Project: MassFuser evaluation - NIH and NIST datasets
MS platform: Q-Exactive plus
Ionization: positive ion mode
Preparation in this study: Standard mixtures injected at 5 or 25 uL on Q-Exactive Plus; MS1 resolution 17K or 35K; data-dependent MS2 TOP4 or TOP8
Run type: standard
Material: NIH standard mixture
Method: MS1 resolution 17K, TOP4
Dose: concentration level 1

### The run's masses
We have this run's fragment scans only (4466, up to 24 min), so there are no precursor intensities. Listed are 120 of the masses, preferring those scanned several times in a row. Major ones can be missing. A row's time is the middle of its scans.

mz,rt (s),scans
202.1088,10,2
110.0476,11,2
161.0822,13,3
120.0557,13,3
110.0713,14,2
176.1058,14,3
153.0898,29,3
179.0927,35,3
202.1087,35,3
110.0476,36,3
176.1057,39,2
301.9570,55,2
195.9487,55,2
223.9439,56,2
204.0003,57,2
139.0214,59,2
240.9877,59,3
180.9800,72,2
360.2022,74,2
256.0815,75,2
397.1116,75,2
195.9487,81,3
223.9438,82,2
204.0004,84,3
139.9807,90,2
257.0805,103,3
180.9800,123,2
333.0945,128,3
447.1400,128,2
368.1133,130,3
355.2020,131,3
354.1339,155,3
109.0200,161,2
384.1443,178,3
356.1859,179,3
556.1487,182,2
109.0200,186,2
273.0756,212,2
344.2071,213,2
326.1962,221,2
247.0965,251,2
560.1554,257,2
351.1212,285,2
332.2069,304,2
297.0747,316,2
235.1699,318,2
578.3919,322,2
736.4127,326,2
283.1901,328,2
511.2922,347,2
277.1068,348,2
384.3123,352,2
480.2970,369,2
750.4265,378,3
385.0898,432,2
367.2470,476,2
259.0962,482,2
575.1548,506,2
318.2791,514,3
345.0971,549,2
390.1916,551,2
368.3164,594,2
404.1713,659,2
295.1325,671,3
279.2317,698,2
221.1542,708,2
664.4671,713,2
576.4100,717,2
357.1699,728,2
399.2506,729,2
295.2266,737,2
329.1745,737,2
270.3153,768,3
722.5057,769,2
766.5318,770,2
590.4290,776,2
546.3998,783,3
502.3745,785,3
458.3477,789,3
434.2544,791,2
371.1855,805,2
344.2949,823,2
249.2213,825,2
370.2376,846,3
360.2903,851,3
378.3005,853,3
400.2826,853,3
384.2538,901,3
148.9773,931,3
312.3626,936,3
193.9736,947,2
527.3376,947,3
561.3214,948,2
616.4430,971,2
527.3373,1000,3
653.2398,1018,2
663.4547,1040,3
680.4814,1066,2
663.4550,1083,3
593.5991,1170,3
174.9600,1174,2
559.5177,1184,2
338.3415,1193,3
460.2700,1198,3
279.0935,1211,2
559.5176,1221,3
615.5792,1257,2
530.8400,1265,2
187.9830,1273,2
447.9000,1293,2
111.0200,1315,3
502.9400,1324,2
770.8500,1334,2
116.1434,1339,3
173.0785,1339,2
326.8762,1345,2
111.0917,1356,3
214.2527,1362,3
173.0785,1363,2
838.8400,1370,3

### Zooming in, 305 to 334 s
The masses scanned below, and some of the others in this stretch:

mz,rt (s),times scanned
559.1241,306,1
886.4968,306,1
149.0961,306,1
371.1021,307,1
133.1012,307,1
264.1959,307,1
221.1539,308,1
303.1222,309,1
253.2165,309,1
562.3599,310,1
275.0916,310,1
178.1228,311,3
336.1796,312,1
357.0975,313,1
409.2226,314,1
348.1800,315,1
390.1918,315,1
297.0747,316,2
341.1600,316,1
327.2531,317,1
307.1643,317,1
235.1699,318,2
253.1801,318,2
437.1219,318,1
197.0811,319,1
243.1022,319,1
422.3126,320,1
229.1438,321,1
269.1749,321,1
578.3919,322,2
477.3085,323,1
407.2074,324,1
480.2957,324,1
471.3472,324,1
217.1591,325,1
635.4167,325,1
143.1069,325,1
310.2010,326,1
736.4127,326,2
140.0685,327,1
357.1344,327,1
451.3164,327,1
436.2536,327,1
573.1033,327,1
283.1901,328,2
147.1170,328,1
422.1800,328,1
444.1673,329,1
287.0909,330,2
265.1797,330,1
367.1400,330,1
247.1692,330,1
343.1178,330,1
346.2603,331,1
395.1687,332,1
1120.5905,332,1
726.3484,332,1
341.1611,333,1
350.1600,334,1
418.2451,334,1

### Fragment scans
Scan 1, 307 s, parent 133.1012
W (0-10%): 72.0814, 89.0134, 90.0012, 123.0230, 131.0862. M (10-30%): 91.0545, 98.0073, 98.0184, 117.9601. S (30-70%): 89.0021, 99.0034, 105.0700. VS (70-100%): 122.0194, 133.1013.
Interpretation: Neutral losses: C2H4 to 105.0700, C3H6 to 91.0545. Composition C10H13+; not identified further. Some main peaks are unassigned, so the spectrum may be mixed.

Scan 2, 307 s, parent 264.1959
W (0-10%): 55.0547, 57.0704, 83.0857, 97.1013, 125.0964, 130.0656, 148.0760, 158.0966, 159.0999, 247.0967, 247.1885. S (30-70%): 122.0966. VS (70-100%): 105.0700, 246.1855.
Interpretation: Assigned product ions: 246.1855 C16H24NO+, 105.0700 C8H9+. Likely formula C16H25NO2 ([M+H]+, ion C16H26NO2+). Likely class: Fatty Acyls.
Structure candidates for C16H25NO2 [M+H]+, most likely first:
- CCCCCC(O)CC(=O)NCCc1ccccc1 (in silico), p=0.19
- none of these, p=0.81

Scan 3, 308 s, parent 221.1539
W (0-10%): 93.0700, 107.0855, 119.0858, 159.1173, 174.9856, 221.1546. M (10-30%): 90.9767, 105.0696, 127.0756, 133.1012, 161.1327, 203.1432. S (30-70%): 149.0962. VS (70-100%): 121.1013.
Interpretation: Assigned product ions: 149.0962 C10H13O+, 121.1013 C9H13+. Composition C14H21O2+; not identified further.

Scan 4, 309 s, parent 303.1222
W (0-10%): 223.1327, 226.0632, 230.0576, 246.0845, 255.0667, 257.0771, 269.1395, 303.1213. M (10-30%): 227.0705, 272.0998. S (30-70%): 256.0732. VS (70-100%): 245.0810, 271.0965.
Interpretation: Formula only (level 4): C17H18O5, [M+H]+.

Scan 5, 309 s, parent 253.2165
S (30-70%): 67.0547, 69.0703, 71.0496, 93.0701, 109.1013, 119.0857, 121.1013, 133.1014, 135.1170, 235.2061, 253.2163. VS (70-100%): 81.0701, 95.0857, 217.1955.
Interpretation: Composition C16H29O2+; not identified further.

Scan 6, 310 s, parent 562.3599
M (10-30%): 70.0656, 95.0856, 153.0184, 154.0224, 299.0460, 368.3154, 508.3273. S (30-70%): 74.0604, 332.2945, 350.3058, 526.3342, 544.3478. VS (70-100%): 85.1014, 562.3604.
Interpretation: Assigned product ions: 350.3058 C22H40NO2+, 85.1014 C6H13+, 74.0604 C3H8NO+. Composition C28H52NO10+; not identified further. Likely class: Carboxylic acids and derivatives.
Structure candidates for C28H51NO10 [M+H]+, most likely first:
- CCCCC(C)C(=O)C(CC(C)CC(O)CCCCCC(O)C(O)C(C)N)OC(=O)CC(CC(=O)O)C(=O)O, p=0.08
- CCCCC(C)C(=O)C(CC(C)CC(O)CCCCC(O)CC(O)C(C)N)OC(=O)CC(CC(=O)O)C(=O)O (in silico), p=0.04
- CCCCC(C)C(=O)C(CC(C)CCCCCCC(O)C(O)C(O)C(C)N)OC(=O)CC(CC(=O)O)C(=O)O (in silico), p=0.03
- none of these, p=0.85

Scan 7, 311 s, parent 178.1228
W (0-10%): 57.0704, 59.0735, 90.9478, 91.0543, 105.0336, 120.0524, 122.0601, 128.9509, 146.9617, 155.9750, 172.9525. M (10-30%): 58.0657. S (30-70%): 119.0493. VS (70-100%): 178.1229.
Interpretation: Neutral losses: C3H9N to 119.0493. Fragment formulas: 119.0493 C8H7O+, 91.0543 C7H7+, 58.0657 C3H8N+. Tentatively trimethyl(phenacyl)azanium, C[N+](C)(C)CC(=O)c1ccccc1 or a related isomer (C11H16NO, [M]+).
Structure candidates for C11H16NO [M]+, most likely first:
- trimethyl(phenacyl)azanium, C[N+](C)(C)CC(=O)c1ccccc1, p=0.44
- none of these, p=0.56

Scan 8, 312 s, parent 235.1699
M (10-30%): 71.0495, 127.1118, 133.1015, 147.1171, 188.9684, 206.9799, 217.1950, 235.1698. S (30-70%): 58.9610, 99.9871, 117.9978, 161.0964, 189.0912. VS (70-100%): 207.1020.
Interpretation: Ion formula probably C15H23O2+. Some main peaks are unassigned, so the spectrum may be mixed.

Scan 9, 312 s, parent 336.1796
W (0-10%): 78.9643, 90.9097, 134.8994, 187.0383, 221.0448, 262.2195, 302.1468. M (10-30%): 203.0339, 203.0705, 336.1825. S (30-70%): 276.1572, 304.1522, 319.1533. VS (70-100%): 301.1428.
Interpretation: Neutral losses: NH3 to 319.1533, H2O + NH3 to 301.1428. Candidate ion formulas, none certain: C16H27NNaO5+, score 0.15.

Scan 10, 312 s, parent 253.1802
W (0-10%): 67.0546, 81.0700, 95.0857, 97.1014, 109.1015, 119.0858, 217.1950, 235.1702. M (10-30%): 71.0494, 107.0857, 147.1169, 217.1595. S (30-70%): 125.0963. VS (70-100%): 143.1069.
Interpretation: Assigned ions: 143.1069 C8H15O2+, 125.0963 C8H13O+. Composition C15H25O3+; not identified further.

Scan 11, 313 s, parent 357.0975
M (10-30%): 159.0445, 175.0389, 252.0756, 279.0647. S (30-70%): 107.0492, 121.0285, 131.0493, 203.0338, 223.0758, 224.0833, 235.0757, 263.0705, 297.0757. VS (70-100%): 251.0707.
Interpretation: Assigned ions: 263.0705 C17H11O3+, 251.0707 C16H11O3+, 235.0757 C16H11O2+, 223.0758 C15H11O2+, 121.0285 C7H5O2+, 107.0492 C7H7O+. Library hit: Butyrolactone II; C19H16O7; [M+H]+; COC(=O)C1(Cc2ccc(O)cc2)OC(=O)C(O)=C1c1ccc(O)cc1. The isomer COC(=O)C1(Cc2ccc(O)cc2)OC(=O)C(=O)C1c1ccc(O)cc1 fits about as well. Belongs to Fatty Acyls.

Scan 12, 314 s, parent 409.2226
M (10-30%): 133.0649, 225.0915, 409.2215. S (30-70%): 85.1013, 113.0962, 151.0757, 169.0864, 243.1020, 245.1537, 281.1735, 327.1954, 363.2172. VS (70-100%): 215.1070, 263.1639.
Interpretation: Assigned product ions: 263.1639 C16H23O3+, 215.1070 C14H15O2+. Likely formula C22H32O7 ([M+H]+, ion C22H33O7+).
Structure candidates for C22H32O7 [M+H]+, most likely first:
- Trichodermatide A, CCCCCCC1OC23CCC(O)C4(O)OC5=C(C(=O)C(O)CC5)C(CC1O2)C34, p=0.41
- none of these, p=0.59

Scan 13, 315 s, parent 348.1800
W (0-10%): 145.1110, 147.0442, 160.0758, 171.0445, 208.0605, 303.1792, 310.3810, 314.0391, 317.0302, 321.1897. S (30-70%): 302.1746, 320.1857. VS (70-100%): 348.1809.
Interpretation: Fragments: 320.1857 C18H26NO4+, 302.1746 C18H24NO3+, 208.0605 C10H10NO4+, 147.0442 C9H7O2+. Ion formula probably C19H26NO5+.

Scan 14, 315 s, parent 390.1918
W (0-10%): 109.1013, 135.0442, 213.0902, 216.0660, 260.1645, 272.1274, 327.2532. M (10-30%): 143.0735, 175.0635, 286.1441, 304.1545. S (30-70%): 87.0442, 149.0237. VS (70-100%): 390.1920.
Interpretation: Candidate ion formulas, none certain: C21H28NO6+, score 0.82. Assuming C21H28NO6+: fragment formulas: 304.1545 C17H22NO4+, 286.1441 C17H20NO3+, 213.0902 C14H13O2+, 149.0237 C8H5O3+, 109.1013 C8H13+, 87.0442 C4H7O2+.

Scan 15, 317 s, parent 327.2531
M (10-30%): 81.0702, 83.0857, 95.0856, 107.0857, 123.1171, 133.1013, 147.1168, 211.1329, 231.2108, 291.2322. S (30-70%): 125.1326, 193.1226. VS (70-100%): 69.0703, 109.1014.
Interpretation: Fragments: 109.1014 C8H13+, 69.0703 C5H9+. Likely formula C19H34O4 ([M+H]+, ion C19H35O4+).

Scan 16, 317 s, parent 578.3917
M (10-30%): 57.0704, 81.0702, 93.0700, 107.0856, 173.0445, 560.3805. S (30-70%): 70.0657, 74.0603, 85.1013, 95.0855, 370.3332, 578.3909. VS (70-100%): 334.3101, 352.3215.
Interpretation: Neutral losses: H2O to 560.3805. Small ions: 95.0855 C7H11+, 85.1013 C6H13+, 81.0702 C6H9+, 74.0603 C3H8NO+, 70.0657 C4H8N+. Candidate ion formulas, none certain: C29H56NO10+, score 0.67. The first would be C29H55NO10 as [M+H]+.

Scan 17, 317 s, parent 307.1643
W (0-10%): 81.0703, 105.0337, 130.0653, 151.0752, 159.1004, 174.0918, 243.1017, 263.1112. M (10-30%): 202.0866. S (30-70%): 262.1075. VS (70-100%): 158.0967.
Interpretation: Fragments: 262.1075 C14H16NO4+, 202.0866 C12H12NO2+, 158.0967 C11H12N+, 130.0653 C9H8N+. Composition C16H23N2O4+; not identified further.

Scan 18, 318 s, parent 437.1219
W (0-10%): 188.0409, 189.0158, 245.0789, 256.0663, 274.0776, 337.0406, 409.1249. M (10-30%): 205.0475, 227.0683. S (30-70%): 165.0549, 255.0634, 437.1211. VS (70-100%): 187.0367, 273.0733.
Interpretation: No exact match. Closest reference: [7-methyl-6,8-dioxo-3-[(E)-prop-1-enyl]isochromen-7-yl] 4-hydroxy-2-methoxy-6-methylbenzoate, CC=CC1=CC2=CC(=O)C(C)(OC(=O)c3c(C)cc(O)cc3OC)C(=O)C2=CO1 ([M+Na]+ 419.1101), shifted by +18.0106 (+H2O). Ion formula C22H22NaO8+. The scaffold is a hypothesis.

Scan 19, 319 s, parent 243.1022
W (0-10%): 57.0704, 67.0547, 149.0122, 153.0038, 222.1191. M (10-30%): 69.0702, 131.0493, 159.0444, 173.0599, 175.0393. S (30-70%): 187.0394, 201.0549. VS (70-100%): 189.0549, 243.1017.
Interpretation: Assigned product ions: 201.0549 C12H9O3+, 189.0549 C11H9O3+, 187.0394 C11H7O3+, 175.0393 C10H7O3+. Composition C15H15O3+; not identified further. Likely class: Coumarins and derivatives.

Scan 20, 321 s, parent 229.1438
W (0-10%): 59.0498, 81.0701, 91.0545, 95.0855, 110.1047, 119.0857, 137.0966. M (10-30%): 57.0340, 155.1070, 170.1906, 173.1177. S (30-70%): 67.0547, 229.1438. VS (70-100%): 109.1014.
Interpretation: Likely formula C12H20O4 ([M+H]+, ion C12H21O4+).

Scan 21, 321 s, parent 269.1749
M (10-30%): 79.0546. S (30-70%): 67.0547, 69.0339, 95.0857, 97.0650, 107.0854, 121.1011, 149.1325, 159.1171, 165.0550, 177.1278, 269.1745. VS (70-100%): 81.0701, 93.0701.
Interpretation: Composition C15H25O4+; not identified further.

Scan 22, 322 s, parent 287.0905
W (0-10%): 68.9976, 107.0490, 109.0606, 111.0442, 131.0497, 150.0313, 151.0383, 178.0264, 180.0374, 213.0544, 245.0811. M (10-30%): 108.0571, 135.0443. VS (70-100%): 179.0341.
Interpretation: Likely formula C16H14O5 ([M+H]+, ion C16H15O5+).
Structure candidates for C16H14O5 [M+H]+, most likely first:
- 5,7-dihydroxy-4-(4-methoxyphenyl)-3,4-dihydrochromen-2-one, COc1ccc(C2CC(=O)Oc3cc(O)cc(O)c32)cc1, p=0.12
- none of these, p=0.88

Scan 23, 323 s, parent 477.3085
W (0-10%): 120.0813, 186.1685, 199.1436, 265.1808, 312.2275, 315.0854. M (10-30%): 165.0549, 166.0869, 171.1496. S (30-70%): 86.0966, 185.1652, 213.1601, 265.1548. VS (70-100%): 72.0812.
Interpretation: Likely formula C25H40N4O5 ([M+H]+, ion C25H41N4O5+). Likely class: Polypeptides.
Structure candidates for C25H40N4O5 [M+H]+, most likely first:
- CCC(C)C(N)C(=O)NC(C(=O)NC(C(=O)NC(Cc1ccccc1)C(=O)O)C(C)C)C(C)C (in silico), p=0.19
- CC(C)CC(N)C(=O)NC(C(=O)NC(C(=O)NC(Cc1ccccc1)C(=O)O)C(C)C)C(C)C (in silico), p=0.03
- none of these, p=0.78

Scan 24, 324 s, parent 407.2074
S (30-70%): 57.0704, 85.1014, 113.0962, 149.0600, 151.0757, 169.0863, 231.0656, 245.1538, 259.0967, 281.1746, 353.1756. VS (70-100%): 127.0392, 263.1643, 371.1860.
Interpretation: Likely formula C22H30O7 ([M+H]+, ion C22H31O7+).
Structure candidates for C22H30O7 [M+H]+, most likely first:
- Trichopsistide B, CCCCCCC1OC23CCC(O)C4(O)Oc5cc(C)oc(=O)c5C(CC1O2)C34, p=0.17
- none of these, p=0.83

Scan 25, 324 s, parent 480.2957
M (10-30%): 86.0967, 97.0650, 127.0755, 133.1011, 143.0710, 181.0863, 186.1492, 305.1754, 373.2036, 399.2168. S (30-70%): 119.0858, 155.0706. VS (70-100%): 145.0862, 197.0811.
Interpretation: Fragment formulas: 197.0811 C10H13O4+, 155.0706 C8H11O3+, 145.0862 C7H13O3+, 119.0858 C9H11+. Composition C26H42NO7+; not identified further.

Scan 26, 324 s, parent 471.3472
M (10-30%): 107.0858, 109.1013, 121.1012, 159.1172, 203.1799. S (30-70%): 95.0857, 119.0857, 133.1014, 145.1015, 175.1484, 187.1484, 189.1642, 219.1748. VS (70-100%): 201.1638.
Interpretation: Assigned ions: 201.1638 C15H21+, 187.1484 C14H19+. Composition C30H47O4+; not identified further. Likely class: Prenol lipids.

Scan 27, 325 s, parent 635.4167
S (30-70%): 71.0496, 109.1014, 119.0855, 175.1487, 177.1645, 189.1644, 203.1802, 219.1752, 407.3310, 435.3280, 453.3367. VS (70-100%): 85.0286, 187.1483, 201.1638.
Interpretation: Likely formula C36H58O9 ([M+H]+, ion C36H59O9+). Likely class: Prenol lipids.
Structure candidates for C36H58O9 [M+H]+, most likely first:
- CC1OC(OC2C(O)CC3(C)C(CCC4(C)C3CC=C3C5CC(C)(C)CCC5(C(=O)O)CCC34C)C2(C)CO)C(O)C(O)C1O (in silico), p=0.11
- none of these, p=0.89

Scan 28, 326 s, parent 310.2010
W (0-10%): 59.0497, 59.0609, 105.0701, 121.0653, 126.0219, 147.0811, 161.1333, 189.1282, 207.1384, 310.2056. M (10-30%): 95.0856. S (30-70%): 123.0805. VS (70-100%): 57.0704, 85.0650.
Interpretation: Composition C17H28NO4+; not identified further. This ion alone may not settle the call.

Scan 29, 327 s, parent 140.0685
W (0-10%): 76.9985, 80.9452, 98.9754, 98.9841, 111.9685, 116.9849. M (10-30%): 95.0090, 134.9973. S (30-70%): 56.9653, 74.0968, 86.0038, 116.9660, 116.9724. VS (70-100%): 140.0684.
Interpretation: Ion formula probably C5H11NNaO2+. The call may need more than this one scan. Some main peaks are unassigned, so the spectrum may be mixed.

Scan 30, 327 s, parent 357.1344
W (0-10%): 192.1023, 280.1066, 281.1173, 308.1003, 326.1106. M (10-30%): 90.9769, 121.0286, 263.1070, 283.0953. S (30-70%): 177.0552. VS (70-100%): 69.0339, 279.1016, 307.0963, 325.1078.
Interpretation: Neutral losses: CH4O to 325.1078. Ion formula probably C20H21O6+.

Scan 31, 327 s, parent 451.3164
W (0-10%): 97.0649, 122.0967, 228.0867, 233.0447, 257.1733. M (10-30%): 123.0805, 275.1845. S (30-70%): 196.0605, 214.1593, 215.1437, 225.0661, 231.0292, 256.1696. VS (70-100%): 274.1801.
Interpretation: Small ions: 123.0805 C8H11O+, 122.0967 C8H12N+.

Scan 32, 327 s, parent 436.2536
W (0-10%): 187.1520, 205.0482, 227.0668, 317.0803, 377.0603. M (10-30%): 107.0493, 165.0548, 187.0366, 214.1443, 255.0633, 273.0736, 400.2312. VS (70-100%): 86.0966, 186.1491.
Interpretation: Neutral losses: 2 H2O to 400.2312. Small ions: 107.0493 C7H7O+, 86.0966 C5H12N+.

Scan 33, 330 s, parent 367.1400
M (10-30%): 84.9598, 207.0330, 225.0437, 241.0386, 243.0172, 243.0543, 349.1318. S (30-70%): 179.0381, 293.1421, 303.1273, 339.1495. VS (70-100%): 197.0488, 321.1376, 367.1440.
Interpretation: Likely calcium adduct ion: CaC17H27O6+.

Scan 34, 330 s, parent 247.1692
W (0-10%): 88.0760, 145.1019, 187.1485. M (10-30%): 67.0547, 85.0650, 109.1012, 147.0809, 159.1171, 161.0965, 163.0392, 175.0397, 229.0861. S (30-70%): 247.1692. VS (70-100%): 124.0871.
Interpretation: Ion formula probably C16H23O2+.

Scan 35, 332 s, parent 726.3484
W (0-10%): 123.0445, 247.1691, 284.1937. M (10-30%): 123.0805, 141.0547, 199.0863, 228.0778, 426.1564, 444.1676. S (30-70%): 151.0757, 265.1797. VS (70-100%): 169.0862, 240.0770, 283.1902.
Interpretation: Small ions: 141.0547 C7H9O3+, 123.0805 C8H11O+, 123.0445 C7H7O2+.

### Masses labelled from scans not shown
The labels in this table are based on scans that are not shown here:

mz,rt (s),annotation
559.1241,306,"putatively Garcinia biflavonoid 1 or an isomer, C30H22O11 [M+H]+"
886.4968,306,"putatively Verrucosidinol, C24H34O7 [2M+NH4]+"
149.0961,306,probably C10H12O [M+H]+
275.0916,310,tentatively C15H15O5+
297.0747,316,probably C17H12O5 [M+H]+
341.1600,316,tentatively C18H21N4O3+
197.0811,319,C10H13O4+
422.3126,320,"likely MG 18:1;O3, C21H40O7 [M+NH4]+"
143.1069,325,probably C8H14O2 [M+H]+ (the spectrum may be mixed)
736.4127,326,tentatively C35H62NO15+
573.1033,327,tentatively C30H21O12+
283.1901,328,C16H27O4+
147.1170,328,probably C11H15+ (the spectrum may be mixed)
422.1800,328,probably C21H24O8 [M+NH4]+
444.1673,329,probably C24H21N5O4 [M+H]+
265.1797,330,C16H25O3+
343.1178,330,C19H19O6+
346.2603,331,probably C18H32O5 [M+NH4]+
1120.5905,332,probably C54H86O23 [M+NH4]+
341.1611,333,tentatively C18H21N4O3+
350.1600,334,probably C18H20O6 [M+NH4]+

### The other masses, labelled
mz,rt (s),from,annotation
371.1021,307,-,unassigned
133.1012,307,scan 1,probably C10H13+ (the spectrum may be mixed)
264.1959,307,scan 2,probably C16H25NO2 [M+H]+
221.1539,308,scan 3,C14H21O2+
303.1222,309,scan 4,probably C17H18O5 [M+H]+
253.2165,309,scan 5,C16H29O2+
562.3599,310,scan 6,C28H52NO10+
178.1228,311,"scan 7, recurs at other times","tentatively trimethyl(phenacyl)azanium or an isomer, C11H16NO [M]+ (perhaps background, or a peak's tail)"
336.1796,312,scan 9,unassigned
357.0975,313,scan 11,"putatively Butyrolactone II or an isomer, C19H16O7 [M+H]+"
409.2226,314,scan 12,probably C22H32O7 [M+H]+
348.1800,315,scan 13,tentatively C19H26NO5+
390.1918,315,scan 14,unassigned
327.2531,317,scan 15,probably C19H34O4 [M+H]+
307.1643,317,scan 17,C16H23N2O4+
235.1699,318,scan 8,tentatively C15H23O2+ (the spectrum may be mixed)
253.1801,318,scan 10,C15H25O3+
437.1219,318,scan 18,C22H22NaO8+
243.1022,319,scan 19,C15H15O3+
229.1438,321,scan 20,probably C12H20O4 [M+H]+
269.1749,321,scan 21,C15H25O4+
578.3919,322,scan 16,unassigned
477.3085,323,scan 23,probably C25H40N4O5 [M+H]+
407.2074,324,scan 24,probably C22H30O7 [M+H]+
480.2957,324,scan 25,C26H42NO7+
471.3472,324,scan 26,C30H47O4+
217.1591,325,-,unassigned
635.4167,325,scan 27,probably C36H58O9 [M+H]+
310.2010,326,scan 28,probably C17H28NO4+
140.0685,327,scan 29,tentatively C5H11NNaO2+ (the spectrum may be mixed)
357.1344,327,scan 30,tentatively C20H21O6+
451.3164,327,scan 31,unassigned
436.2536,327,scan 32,unassigned
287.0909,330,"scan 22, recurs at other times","probably C16H14O5 [M+H]+ (perhaps background, or a peak's tail)"
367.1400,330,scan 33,probably a calcium adduct ion
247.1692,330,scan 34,tentatively C16H23O2+
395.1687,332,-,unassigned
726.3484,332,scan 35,unassigned
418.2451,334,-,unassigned